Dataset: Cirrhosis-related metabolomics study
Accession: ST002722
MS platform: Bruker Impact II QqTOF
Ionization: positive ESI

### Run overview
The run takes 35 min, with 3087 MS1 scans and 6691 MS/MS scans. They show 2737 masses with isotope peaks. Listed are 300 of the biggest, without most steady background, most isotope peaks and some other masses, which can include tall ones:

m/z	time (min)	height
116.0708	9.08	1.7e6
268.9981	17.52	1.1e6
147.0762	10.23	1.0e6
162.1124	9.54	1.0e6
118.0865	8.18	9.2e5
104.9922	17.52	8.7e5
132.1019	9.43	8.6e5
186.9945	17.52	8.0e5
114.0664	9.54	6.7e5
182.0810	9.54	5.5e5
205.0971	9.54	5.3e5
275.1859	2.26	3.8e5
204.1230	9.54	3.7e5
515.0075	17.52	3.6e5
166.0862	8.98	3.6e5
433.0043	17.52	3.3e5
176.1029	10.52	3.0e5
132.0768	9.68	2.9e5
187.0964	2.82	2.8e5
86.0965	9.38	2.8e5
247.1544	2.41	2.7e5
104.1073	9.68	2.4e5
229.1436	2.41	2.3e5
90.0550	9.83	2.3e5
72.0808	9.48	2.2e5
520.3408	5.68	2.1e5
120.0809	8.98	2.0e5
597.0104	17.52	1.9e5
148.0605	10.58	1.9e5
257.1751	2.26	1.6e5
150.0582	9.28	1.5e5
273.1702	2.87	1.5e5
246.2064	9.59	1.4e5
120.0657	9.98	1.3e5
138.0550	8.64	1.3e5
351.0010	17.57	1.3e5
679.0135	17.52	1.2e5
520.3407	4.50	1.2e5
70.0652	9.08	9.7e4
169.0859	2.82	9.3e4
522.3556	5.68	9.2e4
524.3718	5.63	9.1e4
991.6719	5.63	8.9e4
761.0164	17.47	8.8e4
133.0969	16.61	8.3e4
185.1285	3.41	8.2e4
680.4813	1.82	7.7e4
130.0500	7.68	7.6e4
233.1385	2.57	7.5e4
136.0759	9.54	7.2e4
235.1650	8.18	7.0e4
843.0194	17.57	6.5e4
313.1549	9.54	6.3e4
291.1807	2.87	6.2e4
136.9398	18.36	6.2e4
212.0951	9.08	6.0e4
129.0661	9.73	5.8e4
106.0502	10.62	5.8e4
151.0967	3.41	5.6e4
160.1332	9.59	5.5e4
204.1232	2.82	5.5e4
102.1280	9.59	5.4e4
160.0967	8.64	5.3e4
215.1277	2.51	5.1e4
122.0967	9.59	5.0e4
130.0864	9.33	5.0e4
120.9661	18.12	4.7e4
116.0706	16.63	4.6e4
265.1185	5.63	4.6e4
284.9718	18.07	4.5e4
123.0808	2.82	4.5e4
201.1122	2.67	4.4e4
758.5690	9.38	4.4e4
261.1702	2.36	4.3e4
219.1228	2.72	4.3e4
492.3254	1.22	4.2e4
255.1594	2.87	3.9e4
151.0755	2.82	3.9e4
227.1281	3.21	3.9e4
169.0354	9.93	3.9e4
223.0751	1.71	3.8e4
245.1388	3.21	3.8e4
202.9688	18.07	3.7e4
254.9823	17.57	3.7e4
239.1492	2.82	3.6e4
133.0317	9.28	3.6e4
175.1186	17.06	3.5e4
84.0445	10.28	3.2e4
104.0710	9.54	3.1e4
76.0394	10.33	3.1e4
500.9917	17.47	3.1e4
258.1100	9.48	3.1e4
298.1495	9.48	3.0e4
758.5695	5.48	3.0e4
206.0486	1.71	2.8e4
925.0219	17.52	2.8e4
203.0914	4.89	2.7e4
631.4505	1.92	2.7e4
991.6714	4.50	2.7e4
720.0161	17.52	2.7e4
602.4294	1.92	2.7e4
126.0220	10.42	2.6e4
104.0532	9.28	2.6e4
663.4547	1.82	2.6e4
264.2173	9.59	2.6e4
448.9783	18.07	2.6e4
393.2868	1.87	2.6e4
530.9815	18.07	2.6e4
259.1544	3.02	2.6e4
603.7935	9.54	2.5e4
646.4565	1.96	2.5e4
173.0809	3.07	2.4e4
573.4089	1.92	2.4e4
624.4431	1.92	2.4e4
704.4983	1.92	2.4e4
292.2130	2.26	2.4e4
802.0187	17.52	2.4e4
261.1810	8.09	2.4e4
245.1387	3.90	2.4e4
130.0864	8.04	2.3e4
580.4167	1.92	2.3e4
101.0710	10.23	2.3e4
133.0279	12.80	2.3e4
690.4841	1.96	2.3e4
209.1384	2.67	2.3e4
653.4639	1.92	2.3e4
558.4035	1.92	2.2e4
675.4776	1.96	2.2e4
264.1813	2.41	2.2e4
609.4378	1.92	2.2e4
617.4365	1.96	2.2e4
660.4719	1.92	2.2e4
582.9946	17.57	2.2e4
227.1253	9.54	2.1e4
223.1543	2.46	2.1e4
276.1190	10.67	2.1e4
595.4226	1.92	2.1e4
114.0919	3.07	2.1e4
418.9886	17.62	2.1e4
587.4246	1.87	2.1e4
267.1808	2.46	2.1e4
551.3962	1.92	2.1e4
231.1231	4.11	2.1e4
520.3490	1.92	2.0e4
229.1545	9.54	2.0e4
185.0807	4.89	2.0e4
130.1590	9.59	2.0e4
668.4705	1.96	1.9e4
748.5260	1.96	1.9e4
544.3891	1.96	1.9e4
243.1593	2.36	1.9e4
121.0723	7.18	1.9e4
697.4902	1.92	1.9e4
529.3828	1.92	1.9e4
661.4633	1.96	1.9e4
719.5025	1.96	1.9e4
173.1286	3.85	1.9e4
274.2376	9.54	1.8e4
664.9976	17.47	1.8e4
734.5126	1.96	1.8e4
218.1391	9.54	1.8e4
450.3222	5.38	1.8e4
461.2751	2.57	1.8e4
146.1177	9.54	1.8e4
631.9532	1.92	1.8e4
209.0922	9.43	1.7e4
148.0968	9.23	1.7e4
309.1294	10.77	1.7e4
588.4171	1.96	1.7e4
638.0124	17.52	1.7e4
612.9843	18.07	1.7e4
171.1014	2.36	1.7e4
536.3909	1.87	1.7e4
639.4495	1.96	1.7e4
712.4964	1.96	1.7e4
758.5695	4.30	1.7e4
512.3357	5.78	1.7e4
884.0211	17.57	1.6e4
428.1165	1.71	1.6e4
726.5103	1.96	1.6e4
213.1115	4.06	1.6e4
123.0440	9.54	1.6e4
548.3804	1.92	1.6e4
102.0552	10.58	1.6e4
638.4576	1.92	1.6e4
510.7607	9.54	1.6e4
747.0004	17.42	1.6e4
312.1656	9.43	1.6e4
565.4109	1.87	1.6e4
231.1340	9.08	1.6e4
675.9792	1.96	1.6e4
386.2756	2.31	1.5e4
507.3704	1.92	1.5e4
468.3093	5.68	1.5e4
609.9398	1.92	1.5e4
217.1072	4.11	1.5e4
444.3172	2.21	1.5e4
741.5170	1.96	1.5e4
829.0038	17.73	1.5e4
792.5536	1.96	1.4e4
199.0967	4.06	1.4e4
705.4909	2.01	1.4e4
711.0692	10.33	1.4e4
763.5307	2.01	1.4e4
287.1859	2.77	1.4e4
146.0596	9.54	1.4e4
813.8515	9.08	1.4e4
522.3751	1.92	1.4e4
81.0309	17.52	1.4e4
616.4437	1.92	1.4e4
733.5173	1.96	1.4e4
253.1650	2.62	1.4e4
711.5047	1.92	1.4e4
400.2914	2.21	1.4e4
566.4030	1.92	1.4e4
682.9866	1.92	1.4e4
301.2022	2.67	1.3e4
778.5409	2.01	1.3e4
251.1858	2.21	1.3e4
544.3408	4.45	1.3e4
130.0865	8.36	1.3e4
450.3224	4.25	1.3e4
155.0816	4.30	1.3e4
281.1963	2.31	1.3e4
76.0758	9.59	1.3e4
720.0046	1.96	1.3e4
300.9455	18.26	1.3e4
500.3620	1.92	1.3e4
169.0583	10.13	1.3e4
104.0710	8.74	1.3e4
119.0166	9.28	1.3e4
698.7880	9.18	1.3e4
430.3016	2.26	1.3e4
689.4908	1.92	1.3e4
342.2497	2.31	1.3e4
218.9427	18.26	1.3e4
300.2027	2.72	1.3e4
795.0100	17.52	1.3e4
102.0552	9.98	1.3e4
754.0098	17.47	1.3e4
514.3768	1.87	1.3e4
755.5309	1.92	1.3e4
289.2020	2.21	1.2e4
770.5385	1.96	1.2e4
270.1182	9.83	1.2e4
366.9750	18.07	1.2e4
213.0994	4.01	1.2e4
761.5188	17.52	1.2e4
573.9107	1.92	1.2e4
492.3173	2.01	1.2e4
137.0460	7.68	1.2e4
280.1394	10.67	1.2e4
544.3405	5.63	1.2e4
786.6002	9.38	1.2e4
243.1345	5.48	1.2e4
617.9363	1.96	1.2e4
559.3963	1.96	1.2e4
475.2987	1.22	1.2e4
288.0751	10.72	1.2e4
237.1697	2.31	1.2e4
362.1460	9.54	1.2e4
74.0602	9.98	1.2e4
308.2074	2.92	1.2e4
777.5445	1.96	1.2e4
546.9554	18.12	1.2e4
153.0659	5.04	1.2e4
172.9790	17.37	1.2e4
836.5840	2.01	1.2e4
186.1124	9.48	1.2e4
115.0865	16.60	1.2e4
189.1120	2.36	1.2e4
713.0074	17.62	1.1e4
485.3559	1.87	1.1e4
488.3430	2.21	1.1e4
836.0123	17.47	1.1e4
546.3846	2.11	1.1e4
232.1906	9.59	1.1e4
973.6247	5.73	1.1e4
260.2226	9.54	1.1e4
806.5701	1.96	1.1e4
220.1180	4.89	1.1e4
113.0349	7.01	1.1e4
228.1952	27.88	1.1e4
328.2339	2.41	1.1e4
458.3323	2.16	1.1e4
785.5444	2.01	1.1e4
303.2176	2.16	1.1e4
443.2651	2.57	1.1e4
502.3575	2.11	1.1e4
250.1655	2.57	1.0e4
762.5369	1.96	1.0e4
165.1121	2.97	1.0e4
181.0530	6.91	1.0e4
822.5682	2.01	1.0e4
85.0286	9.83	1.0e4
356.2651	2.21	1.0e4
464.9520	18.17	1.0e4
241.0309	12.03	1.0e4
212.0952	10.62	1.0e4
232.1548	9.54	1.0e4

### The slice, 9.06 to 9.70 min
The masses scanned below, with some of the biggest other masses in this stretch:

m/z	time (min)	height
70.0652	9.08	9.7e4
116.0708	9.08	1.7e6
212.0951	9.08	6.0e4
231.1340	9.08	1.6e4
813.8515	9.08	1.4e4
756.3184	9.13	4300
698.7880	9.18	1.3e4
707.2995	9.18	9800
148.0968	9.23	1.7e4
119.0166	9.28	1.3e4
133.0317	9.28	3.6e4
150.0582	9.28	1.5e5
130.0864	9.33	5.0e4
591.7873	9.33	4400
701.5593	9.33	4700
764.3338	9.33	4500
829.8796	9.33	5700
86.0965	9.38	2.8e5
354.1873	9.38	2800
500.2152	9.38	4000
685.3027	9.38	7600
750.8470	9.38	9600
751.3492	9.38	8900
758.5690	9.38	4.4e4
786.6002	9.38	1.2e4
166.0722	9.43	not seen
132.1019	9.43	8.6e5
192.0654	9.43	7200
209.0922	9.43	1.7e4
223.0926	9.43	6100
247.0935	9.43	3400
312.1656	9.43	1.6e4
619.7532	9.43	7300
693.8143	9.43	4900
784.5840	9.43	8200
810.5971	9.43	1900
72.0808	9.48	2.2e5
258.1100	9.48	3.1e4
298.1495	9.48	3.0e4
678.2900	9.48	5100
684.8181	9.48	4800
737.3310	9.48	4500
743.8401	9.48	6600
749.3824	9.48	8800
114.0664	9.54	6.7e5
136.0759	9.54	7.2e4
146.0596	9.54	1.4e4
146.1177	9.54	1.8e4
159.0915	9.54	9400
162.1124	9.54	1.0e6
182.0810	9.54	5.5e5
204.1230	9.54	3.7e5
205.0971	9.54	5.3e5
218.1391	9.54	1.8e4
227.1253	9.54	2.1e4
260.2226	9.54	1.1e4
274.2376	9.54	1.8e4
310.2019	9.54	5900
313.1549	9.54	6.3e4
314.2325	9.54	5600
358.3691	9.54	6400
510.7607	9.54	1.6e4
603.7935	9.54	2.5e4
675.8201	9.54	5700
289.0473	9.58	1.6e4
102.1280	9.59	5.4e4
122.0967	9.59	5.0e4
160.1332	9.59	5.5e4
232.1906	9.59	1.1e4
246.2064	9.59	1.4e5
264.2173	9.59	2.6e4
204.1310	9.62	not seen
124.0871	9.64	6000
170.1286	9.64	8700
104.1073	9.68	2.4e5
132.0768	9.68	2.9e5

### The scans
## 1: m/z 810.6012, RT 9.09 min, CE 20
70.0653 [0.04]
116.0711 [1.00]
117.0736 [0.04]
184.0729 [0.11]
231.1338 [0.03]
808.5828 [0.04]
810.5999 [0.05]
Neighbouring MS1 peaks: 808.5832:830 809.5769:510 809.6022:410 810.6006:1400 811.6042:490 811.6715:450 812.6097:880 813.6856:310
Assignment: Likely the lipid PC 38:4 (C46H84NO8P, [M+H]+). A better scan would help confirm this.
Annotated peaks: 116.0711 C5H10NO2+; 184.0729 C5H15NO4P+; 810.5999 precursor

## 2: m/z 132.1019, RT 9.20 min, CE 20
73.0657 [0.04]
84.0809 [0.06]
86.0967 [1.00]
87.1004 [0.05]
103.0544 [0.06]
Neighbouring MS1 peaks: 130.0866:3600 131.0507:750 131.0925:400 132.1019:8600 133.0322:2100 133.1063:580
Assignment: Tentatively Leucine, CC(C)CC(N)C(=O)O or a related isomer (C6H13NO2, [M+H]+).
Annotated peaks: 84.0809 C5H10N+; 86.0967 C5H12N+

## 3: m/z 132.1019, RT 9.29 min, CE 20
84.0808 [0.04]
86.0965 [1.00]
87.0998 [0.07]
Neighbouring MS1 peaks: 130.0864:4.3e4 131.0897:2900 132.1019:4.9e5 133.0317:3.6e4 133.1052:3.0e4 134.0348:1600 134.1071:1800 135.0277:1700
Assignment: Tentatively Leucine, CC(C)CC(N)C(=O)O or a related isomer (C6H13NO2, [M+H]+).
Annotated peaks: 84.0808 C5H10N+; 86.0965 C5H12N+

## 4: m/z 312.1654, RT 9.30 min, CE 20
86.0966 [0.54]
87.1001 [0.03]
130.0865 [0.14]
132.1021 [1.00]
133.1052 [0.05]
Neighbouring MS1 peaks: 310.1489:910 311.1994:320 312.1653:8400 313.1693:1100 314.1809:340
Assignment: Precursor loses C6H12O6 to 132.1021. Small ions: 86.0966 C5H12N+. Commonly read as 86.0966 (leucine or isoleucine immonium), though other structures fit. Tentative formulas, best first: C12H26NO8+ 0.80. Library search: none.

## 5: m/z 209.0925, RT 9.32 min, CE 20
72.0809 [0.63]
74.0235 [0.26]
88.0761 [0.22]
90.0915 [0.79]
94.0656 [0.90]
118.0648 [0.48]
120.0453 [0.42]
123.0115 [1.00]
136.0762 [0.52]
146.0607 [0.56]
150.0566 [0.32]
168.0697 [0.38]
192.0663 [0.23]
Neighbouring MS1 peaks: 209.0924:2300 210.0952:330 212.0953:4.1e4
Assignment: Composition C10H13N2O3+; not identified further.
Annotated peaks: 72.0809 C4H10N+; 74.0235 C2H4NO2+; 88.0761 C4H10NO+; 94.0656 C6H8N+; 118.0648 C8H8N+; 120.0453 C7H6NO+; 136.0762 C8H10NO+; 146.0607 C9H8NO+; 192.0663 C10H10NO3+

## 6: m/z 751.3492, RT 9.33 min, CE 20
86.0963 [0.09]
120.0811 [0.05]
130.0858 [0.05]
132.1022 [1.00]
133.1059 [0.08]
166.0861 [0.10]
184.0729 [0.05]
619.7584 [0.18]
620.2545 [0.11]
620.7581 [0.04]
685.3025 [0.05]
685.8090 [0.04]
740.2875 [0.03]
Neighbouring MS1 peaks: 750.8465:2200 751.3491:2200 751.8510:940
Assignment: Small ions: 120.0811 C8H10N+, 86.0963 C5H12N+. No confident formula. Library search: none. The spectrum may be mixed.

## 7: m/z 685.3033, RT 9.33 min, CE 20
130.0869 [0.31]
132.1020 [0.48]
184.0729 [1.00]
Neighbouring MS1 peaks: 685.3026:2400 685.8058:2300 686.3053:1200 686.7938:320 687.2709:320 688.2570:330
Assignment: Reads as multiply charged ion. Another ion of the same compound would help confirm this.

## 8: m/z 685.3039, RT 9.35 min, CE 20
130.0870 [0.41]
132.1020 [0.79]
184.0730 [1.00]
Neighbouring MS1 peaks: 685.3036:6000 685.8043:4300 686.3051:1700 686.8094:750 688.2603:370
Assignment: Reads as multiply charged ion. Another ion of the same compound would help confirm this.

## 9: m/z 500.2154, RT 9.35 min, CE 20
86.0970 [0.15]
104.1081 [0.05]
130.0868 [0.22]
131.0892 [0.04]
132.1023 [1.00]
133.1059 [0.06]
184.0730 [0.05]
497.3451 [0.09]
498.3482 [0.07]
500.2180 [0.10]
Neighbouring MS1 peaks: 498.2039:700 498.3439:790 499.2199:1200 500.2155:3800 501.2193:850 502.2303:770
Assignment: Small ions: 104.1081 C5H14NO+, 86.0970 C5H12N+. Tentative formulas, best first: C20H38NO11S+ 0.09. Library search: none.

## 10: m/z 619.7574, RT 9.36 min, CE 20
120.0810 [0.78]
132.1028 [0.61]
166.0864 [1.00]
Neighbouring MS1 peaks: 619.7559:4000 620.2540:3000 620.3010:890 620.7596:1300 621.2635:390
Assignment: Reads as multiply charged ion. Another ion of the same compound would help confirm this.

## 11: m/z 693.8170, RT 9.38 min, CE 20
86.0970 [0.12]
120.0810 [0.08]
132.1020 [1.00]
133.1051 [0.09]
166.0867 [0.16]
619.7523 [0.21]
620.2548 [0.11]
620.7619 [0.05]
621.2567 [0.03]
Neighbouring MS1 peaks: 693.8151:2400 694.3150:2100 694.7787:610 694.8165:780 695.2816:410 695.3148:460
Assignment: Reads as multiply charged ion. Another ion of the same compound would help confirm this.

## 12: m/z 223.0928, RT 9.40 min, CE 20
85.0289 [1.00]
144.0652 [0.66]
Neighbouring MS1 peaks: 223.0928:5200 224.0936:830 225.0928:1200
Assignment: [M+H]+ of C7H14N2O6; best candidate, uncertain: NC(=O)NC1OC(CO)C(O)C(O)C1O. A better scan would help confirm this.
Annotated peaks: 85.0289 C4H5O2+; 144.0652 C6H10NO3+
Ranked candidates for C7H14N2O6 [M+H]+: 0.60 NC(=O)NC1OC(CO)C(O)C(O)C1O; 0.40 other

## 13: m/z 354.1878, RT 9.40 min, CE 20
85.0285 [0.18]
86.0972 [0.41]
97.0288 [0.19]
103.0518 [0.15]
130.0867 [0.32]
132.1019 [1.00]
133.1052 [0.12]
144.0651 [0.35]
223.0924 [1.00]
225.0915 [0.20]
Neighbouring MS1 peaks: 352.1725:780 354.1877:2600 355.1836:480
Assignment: Small ions: 86.0972 C5H12N+, 85.0285 C4H5O2+. Commonly read as 86.0972 (leucine or isoleucine immonium), though other structures fit. Tentative formulas, best first: C13H28N3O8+ 0.17; C14H32N3O3S2+ 0.10. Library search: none.

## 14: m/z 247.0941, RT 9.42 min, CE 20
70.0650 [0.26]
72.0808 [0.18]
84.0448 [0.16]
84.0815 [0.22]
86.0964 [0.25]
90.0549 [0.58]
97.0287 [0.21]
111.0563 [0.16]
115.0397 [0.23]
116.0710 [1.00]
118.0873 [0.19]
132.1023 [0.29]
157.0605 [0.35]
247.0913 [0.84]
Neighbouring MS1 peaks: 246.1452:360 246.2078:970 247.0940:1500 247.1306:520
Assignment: [M+H]+ of C9H14N2O6; best candidate, uncertain: 5,6-Dihydrouridine, O=C1CCN(C2OC(CO)C(O)C2O)C(=O)N1. A better scan would help confirm this.
Annotated peaks: 70.0650 C4H8N+; 72.0808 C4H10N+; 84.0448 C4H6NO+; 84.0815 C5H10N+; 86.0964 C5H12N+; 90.0549 C3H8NO2+; 97.0287 C5H5O2+; 111.0563 C5H7N2O+; 115.0397 C5H7O3+; 116.0710 C5H10NO2+; 118.0873 C5H12NO2+; 132.1023 C6H14NO2+; 157.0605 C6H9N2O3+; 247.0913 precursor
Ranked candidates: 0.64 5,6-Dihydrouridine, O=C1CCN(C2OC(CO)C(O)C2O)C(=O)N1 as [M+H]+; 0.16 CC(NC(=O)NC1OC(CO)C(O)C1O)C(=O)O as [M+H-H2O]+; 0.20 other

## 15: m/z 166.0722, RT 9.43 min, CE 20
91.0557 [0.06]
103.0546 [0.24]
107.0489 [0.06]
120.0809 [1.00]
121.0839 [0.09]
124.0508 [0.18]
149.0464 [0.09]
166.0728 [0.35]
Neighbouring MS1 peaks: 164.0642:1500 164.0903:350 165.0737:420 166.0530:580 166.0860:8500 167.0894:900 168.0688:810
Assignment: Ion formula probably C6H8N5O+. A better scan would help confirm this. Much of the strong signal is not assigned to this ion.

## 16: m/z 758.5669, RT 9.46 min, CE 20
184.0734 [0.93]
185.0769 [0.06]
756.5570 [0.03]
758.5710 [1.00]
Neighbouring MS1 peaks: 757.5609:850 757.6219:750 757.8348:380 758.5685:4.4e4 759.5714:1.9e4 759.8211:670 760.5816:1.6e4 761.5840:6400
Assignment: Likely the lipid PC 34:2 (C42H80NO8P, [M+H]+). A better scan would help confirm this.
Annotated peaks: 184.0734 C5H15NO4P+; 758.5710 precursor

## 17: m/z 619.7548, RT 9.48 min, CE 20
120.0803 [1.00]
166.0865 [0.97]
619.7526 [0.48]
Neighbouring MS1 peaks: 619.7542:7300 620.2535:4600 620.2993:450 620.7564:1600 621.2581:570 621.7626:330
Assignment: Reads as multiply charged ion. Another ion of the same compound would help confirm this.

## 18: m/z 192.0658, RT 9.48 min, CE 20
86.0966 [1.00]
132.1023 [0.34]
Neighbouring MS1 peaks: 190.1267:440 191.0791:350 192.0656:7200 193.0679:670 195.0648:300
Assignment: Appears at about the same time as scan 5, which has this ion among its fragments, so it may be a piece formed before the scan. From this scan alone: Composition C10H10NO3+; not identified further. Another ion of the same compound would help confirm this. Much of the strong signal is not assigned to this ion.

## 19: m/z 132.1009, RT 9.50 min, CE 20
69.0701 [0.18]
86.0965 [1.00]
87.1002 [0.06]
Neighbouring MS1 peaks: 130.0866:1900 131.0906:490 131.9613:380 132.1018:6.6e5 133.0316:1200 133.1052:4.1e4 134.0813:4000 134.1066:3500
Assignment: [M+H]+ of C6H13NO2; probably Isoleucine, CCC(C)C(N)C(=O)O or a near isomer.
Annotated peaks: 69.0701 C5H9+; 86.0965 C5H12N+

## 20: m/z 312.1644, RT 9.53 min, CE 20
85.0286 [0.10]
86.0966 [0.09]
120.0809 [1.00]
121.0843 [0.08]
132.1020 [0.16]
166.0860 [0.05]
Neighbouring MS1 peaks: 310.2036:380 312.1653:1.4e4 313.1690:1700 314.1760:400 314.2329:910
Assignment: Precursor loses C6H12O6 to 132.1020. Tentative formulas, best first: C12H26NO8+ 0.78; C16H26NO3S+ 0.16. Under C12H26NO8+: peaks explained: 166.0860 C9H12NO2+, 85.0286 C4H5O2+. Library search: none.

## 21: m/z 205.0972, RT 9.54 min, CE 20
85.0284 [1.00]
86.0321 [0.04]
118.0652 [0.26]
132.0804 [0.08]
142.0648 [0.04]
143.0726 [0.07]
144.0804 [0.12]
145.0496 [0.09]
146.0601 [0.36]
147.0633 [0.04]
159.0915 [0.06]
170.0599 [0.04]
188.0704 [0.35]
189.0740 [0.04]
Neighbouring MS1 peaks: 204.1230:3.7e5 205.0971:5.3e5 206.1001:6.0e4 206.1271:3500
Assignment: [M+H]+ of C11H12N2O2, probably Tryptophan, NC(Cc1c[nH]c2ccccc12)C(=O)O.
Annotated peaks: 85.0284 C4H5O2+; 118.0652 C8H8N+ (piece *c1c[nH]c2ccccc12); 132.0804 C9H10N+ (piece *Cc1c[nH]c2ccccc12); 144.0804 C10H10N+; 146.0601 C9H8NO+; 159.0915 C10H11N2+ tryptophan immonium; 170.0599 C11H8NO+; 188.0704 C11H10NO2+
Ranked candidates for C11H12N2O2 [M+H]+: 0.82 Tryptophan, NC(Cc1c[nH]c2ccccc12)C(=O)O; 0.18 other

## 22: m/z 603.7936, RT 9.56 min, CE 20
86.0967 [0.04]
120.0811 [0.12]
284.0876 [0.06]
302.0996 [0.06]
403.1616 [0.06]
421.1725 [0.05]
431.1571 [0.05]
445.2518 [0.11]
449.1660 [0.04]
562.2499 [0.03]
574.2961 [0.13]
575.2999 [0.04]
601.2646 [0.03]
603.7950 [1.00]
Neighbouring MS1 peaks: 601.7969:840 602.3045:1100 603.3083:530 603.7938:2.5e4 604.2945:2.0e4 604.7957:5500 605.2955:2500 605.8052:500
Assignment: Small ions: 120.0811 C8H10N+, 86.0967 C5H12N+. Commonly read as 120.0811 (phenylalanine immonium), 86.0967 (leucine or isoleucine immonium), though other structures fit. No confident formula. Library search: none.

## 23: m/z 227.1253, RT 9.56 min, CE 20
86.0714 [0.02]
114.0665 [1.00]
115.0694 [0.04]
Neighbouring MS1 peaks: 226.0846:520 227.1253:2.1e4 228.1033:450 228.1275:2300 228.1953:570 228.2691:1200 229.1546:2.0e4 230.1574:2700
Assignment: Composition C8H15N6O2+; not identified further.
Annotated peaks: 114.0665 C4H8N3O+

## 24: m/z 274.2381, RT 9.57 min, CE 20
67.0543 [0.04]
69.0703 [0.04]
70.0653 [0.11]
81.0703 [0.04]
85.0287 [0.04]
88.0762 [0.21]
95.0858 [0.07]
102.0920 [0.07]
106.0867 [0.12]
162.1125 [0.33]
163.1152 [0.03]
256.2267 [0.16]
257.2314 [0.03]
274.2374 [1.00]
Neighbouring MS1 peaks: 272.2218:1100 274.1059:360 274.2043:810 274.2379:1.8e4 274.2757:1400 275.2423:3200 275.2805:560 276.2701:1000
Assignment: Composition C15H32NO3+; not identified further.
Annotated peaks: 67.0543 C5H7+; 69.0703 C5H9+; 70.0653 C4H8N+; 81.0703 C6H9+; 85.0287 C4H5O2+; 88.0762 C4H10NO+; 95.0858 C7H11+; 102.0920 C5H12NO+; 106.0867 C4H12NO2+; 162.1125 C7H16NO3+; 256.2267 C15H30NO2+; 274.2374 precursor

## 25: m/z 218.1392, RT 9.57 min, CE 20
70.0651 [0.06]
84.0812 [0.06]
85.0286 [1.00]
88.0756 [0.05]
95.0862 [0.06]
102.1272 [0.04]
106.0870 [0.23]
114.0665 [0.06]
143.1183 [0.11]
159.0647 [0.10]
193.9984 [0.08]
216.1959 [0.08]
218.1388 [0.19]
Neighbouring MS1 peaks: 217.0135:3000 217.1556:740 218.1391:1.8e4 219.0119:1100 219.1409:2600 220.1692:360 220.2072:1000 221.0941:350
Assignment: Composition C10H20NO4+; not identified further.
Annotated peaks: 70.0651 C4H8N+; 84.0812 C5H10N+; 85.0286 C4H5O2+; 88.0756 C4H10NO+; 95.0862 C7H11+; 102.1272 C6H16N+; 106.0870 C4H12NO2+; 159.0647 C7H11O4+; 218.1388 precursor

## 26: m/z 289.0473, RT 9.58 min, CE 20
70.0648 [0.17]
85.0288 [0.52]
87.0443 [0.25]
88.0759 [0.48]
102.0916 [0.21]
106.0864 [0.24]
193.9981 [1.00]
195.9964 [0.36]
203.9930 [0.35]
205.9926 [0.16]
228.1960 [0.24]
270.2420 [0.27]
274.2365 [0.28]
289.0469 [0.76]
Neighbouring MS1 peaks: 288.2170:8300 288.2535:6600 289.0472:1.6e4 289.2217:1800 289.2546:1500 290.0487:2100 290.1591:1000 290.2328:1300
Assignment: Small ions: 88.0759 C4H10NO+, 87.0443 C4H7O2+, 85.0288 C4H5O2+, 70.0648 C4H8N+. Commonly read as 70.0648 (proline immonium), though other structures fit. No confident formula. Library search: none.

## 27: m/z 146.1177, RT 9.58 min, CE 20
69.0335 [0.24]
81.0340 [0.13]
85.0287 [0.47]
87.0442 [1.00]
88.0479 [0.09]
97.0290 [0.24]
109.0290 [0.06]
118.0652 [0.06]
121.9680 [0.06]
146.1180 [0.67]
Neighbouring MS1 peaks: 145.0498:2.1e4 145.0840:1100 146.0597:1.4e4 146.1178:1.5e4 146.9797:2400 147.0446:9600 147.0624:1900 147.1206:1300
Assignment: [M]+ of C7H16NO2; best candidate, uncertain: Acetylcholine, CC(=O)OCC[N+](C)(C)C. The spectrum may be mixed.
Annotated peaks: 69.0335 C4H5O+; 87.0442 C4H7O2+; 146.1180 precursor
Ranked candidates for C7H16NO2 [M]+: 0.68 Acetylcholine, CC(=O)OCC[N+](C)(C)C; 0.08 Deoxycarnitine, C[N+](C)(C)CCCC(=O)O; 0.05 2-formyloxypropyl(trimethyl)azanium, CC(C[N+](C)(C)C)OC=O; 0.03 3-formyloxypropyl(trimethyl)azanium, C[N+](C)(C)CCCOC=O; 0.16 other

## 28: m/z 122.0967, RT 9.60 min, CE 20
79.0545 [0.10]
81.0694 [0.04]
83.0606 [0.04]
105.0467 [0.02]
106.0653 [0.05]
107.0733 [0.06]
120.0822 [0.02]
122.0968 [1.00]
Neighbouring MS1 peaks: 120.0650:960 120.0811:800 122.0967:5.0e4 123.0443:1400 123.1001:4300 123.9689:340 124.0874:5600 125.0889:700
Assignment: Composition C8H12N+; not identified further.
Annotated peaks: 79.0545 C6H7+; 81.0694 C6H9+; 106.0653 C7H8N+; 107.0733 C7H9N+•; 122.0968 precursor

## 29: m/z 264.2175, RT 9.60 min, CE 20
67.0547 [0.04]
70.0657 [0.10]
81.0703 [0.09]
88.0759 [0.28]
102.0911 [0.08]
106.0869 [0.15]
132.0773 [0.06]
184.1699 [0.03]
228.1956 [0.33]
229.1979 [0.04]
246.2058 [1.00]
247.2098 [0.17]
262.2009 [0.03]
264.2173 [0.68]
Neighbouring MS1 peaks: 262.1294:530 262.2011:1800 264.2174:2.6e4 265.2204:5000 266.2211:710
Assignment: Ion formula probably C13H30NO4+.
Annotated peaks: 67.0547 C5H7+; 70.0657 C4H8N+; 81.0703 C6H9+; 88.0759 C4H10NO+; 102.0911 C5H12NO+; 106.0869 C4H12NO2+; 228.1956 C13H26NO2+; 246.2058 C13H28NO3+; 264.2173 precursor

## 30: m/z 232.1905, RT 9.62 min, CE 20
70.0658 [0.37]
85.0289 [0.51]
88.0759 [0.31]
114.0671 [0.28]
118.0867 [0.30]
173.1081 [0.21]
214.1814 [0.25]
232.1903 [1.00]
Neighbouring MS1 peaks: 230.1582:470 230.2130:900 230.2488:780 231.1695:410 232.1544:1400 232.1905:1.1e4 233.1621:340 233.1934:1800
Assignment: Composition C12H26NO3+; not identified further.
Annotated peaks: 70.0658 C4H8N+; 85.0289 C4H5O2+; 88.0759 C4H10NO+; 118.0867 C5H12NO2+; 214.1814 C12H24NO2+; 232.1903 precursor

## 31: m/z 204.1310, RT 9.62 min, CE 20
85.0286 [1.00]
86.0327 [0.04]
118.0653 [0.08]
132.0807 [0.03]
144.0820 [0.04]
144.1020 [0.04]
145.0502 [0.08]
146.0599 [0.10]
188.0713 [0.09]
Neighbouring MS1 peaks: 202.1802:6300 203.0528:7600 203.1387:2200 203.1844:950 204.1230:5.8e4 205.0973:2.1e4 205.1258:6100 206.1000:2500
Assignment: No confident formula. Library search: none.

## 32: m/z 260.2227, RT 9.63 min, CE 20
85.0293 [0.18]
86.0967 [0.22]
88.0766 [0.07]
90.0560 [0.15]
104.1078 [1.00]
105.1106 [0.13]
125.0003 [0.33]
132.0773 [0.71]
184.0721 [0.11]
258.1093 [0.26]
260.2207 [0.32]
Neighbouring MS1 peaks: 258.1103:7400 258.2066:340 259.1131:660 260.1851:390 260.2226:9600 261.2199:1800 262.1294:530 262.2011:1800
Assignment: Small ions: 104.1078 C5H14NO+, 90.0560 C3H8NO2+, 88.0766 C4H10NO+, 86.0967 C5H12N+. Commonly read as 104.1078 (choline), though other structures fit. No confident formula. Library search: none.

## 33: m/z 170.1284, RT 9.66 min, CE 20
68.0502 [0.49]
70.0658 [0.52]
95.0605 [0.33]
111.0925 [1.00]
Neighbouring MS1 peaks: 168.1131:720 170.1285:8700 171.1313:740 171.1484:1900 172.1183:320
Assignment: Likely formula C8H15N3O ([M+H]+, ion C8H16N3O+).
Annotated peaks: 68.0502 C4H6N+; 70.0658 C4H8N+; 95.0605 C5H7N2+; 111.0925 C6H11N2+

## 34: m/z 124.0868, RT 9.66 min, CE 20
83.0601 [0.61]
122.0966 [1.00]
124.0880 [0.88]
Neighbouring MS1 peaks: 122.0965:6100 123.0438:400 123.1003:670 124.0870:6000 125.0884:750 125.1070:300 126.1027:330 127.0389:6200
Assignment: Ion formula probably C6H10N3+.

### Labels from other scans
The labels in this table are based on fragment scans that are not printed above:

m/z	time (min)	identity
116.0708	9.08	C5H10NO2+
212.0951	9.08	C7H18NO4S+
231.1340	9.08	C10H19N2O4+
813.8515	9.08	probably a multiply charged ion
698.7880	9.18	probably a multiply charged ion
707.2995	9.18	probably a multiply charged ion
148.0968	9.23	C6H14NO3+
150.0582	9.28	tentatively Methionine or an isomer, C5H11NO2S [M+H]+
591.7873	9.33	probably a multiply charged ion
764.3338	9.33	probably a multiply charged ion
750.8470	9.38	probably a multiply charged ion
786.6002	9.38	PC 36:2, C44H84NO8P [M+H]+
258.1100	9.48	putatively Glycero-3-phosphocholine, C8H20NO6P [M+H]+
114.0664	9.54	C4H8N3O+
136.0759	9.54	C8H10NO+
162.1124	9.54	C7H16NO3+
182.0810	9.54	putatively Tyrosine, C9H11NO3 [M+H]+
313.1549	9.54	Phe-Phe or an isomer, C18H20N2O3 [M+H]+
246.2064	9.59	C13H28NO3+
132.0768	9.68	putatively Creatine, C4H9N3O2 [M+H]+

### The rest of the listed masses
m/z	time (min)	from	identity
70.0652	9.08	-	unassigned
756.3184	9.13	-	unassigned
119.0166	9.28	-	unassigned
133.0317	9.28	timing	probably [M+H-NH3]+ of the molecule that gives 150.0582 (tentatively Methionine or an isomer)
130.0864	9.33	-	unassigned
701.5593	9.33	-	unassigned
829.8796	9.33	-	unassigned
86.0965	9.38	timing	probably an in-source fragment of the molecule that gives 132.1019 (likely Isoleucine or an isomer)
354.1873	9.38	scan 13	unassigned
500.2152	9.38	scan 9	unassigned
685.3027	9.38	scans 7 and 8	probably a multiply charged ion
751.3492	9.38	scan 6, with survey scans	probably an isotope peak of 750.8470
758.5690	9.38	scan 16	likely PC 34:2, C42H80NO8P [M+H]+
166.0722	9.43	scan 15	tentatively C6H8N5O+ (the spectrum may be mixed) (not in the survey scan, so doubtful)
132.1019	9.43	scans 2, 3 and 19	likely Isoleucine or an isomer, C6H13NO2 [M+H]+
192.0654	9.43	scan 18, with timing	C10H10NO3+, probably an in-source fragment of the molecule that gives 209.0922 (C10H13N2O3+)
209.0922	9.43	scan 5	C10H13N2O3+
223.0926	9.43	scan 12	tentatively NC(=O)NC1OC(CO)C(O)C(O)C1O, C7H14N2O6 [M+H]+
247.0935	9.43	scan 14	tentatively 5,6-Dihydrouridine, C9H14N2O6 [M+H]+
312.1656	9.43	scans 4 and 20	unassigned
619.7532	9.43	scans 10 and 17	probably a multiply charged ion
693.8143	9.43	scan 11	probably a multiply charged ion
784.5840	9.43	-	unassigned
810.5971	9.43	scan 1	likely PC 38:4, C46H84NO8P [M+H]+
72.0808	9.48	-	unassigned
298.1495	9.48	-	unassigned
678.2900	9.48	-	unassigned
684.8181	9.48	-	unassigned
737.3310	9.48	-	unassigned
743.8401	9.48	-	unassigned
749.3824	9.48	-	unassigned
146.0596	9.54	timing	probably an in-source fragment of the molecule that gives 205.0971 (likely Tryptophan)
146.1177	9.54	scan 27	tentatively Acetylcholine, C7H16NO2 [M]+ (the spectrum may be mixed)
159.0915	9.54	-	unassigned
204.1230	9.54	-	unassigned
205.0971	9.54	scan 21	likely Tryptophan, C11H12N2O2 [M+H]+
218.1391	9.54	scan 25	C10H20NO4+
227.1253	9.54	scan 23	C8H15N6O2+
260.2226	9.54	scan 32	unassigned
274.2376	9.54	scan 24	C15H32NO3+
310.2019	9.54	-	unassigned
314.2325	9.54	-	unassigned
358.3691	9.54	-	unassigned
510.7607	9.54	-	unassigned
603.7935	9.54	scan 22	unassigned
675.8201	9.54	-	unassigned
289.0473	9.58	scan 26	unassigned
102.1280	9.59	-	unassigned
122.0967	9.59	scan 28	C8H12N+
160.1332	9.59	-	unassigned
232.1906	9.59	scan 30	C12H26NO3+
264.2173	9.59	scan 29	tentatively C13H30NO4+
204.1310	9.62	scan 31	unassigned
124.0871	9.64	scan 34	tentatively C6H10N3+
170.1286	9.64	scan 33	probably C8H15N3O [M+H]+
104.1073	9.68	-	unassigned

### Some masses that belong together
- At 9.28 min, 2 masses probably come from one molecule, tentatively Methionine or an isomer (C5H11NO2S): 150.0582 [M+H]+ and 133.0317 [M+H-NH3]+.
- At 9.43 min, 2 masses probably come from one molecule, likely Isoleucine or an isomer (C6H13NO2): 132.1019 [M+H]+ and 86.0965 fragment.
- At 9.54 min, 2 masses probably come from one molecule, likely Tryptophan (C11H12N2O2): 205.0971 [M+H]+ and 146.0596 fragment.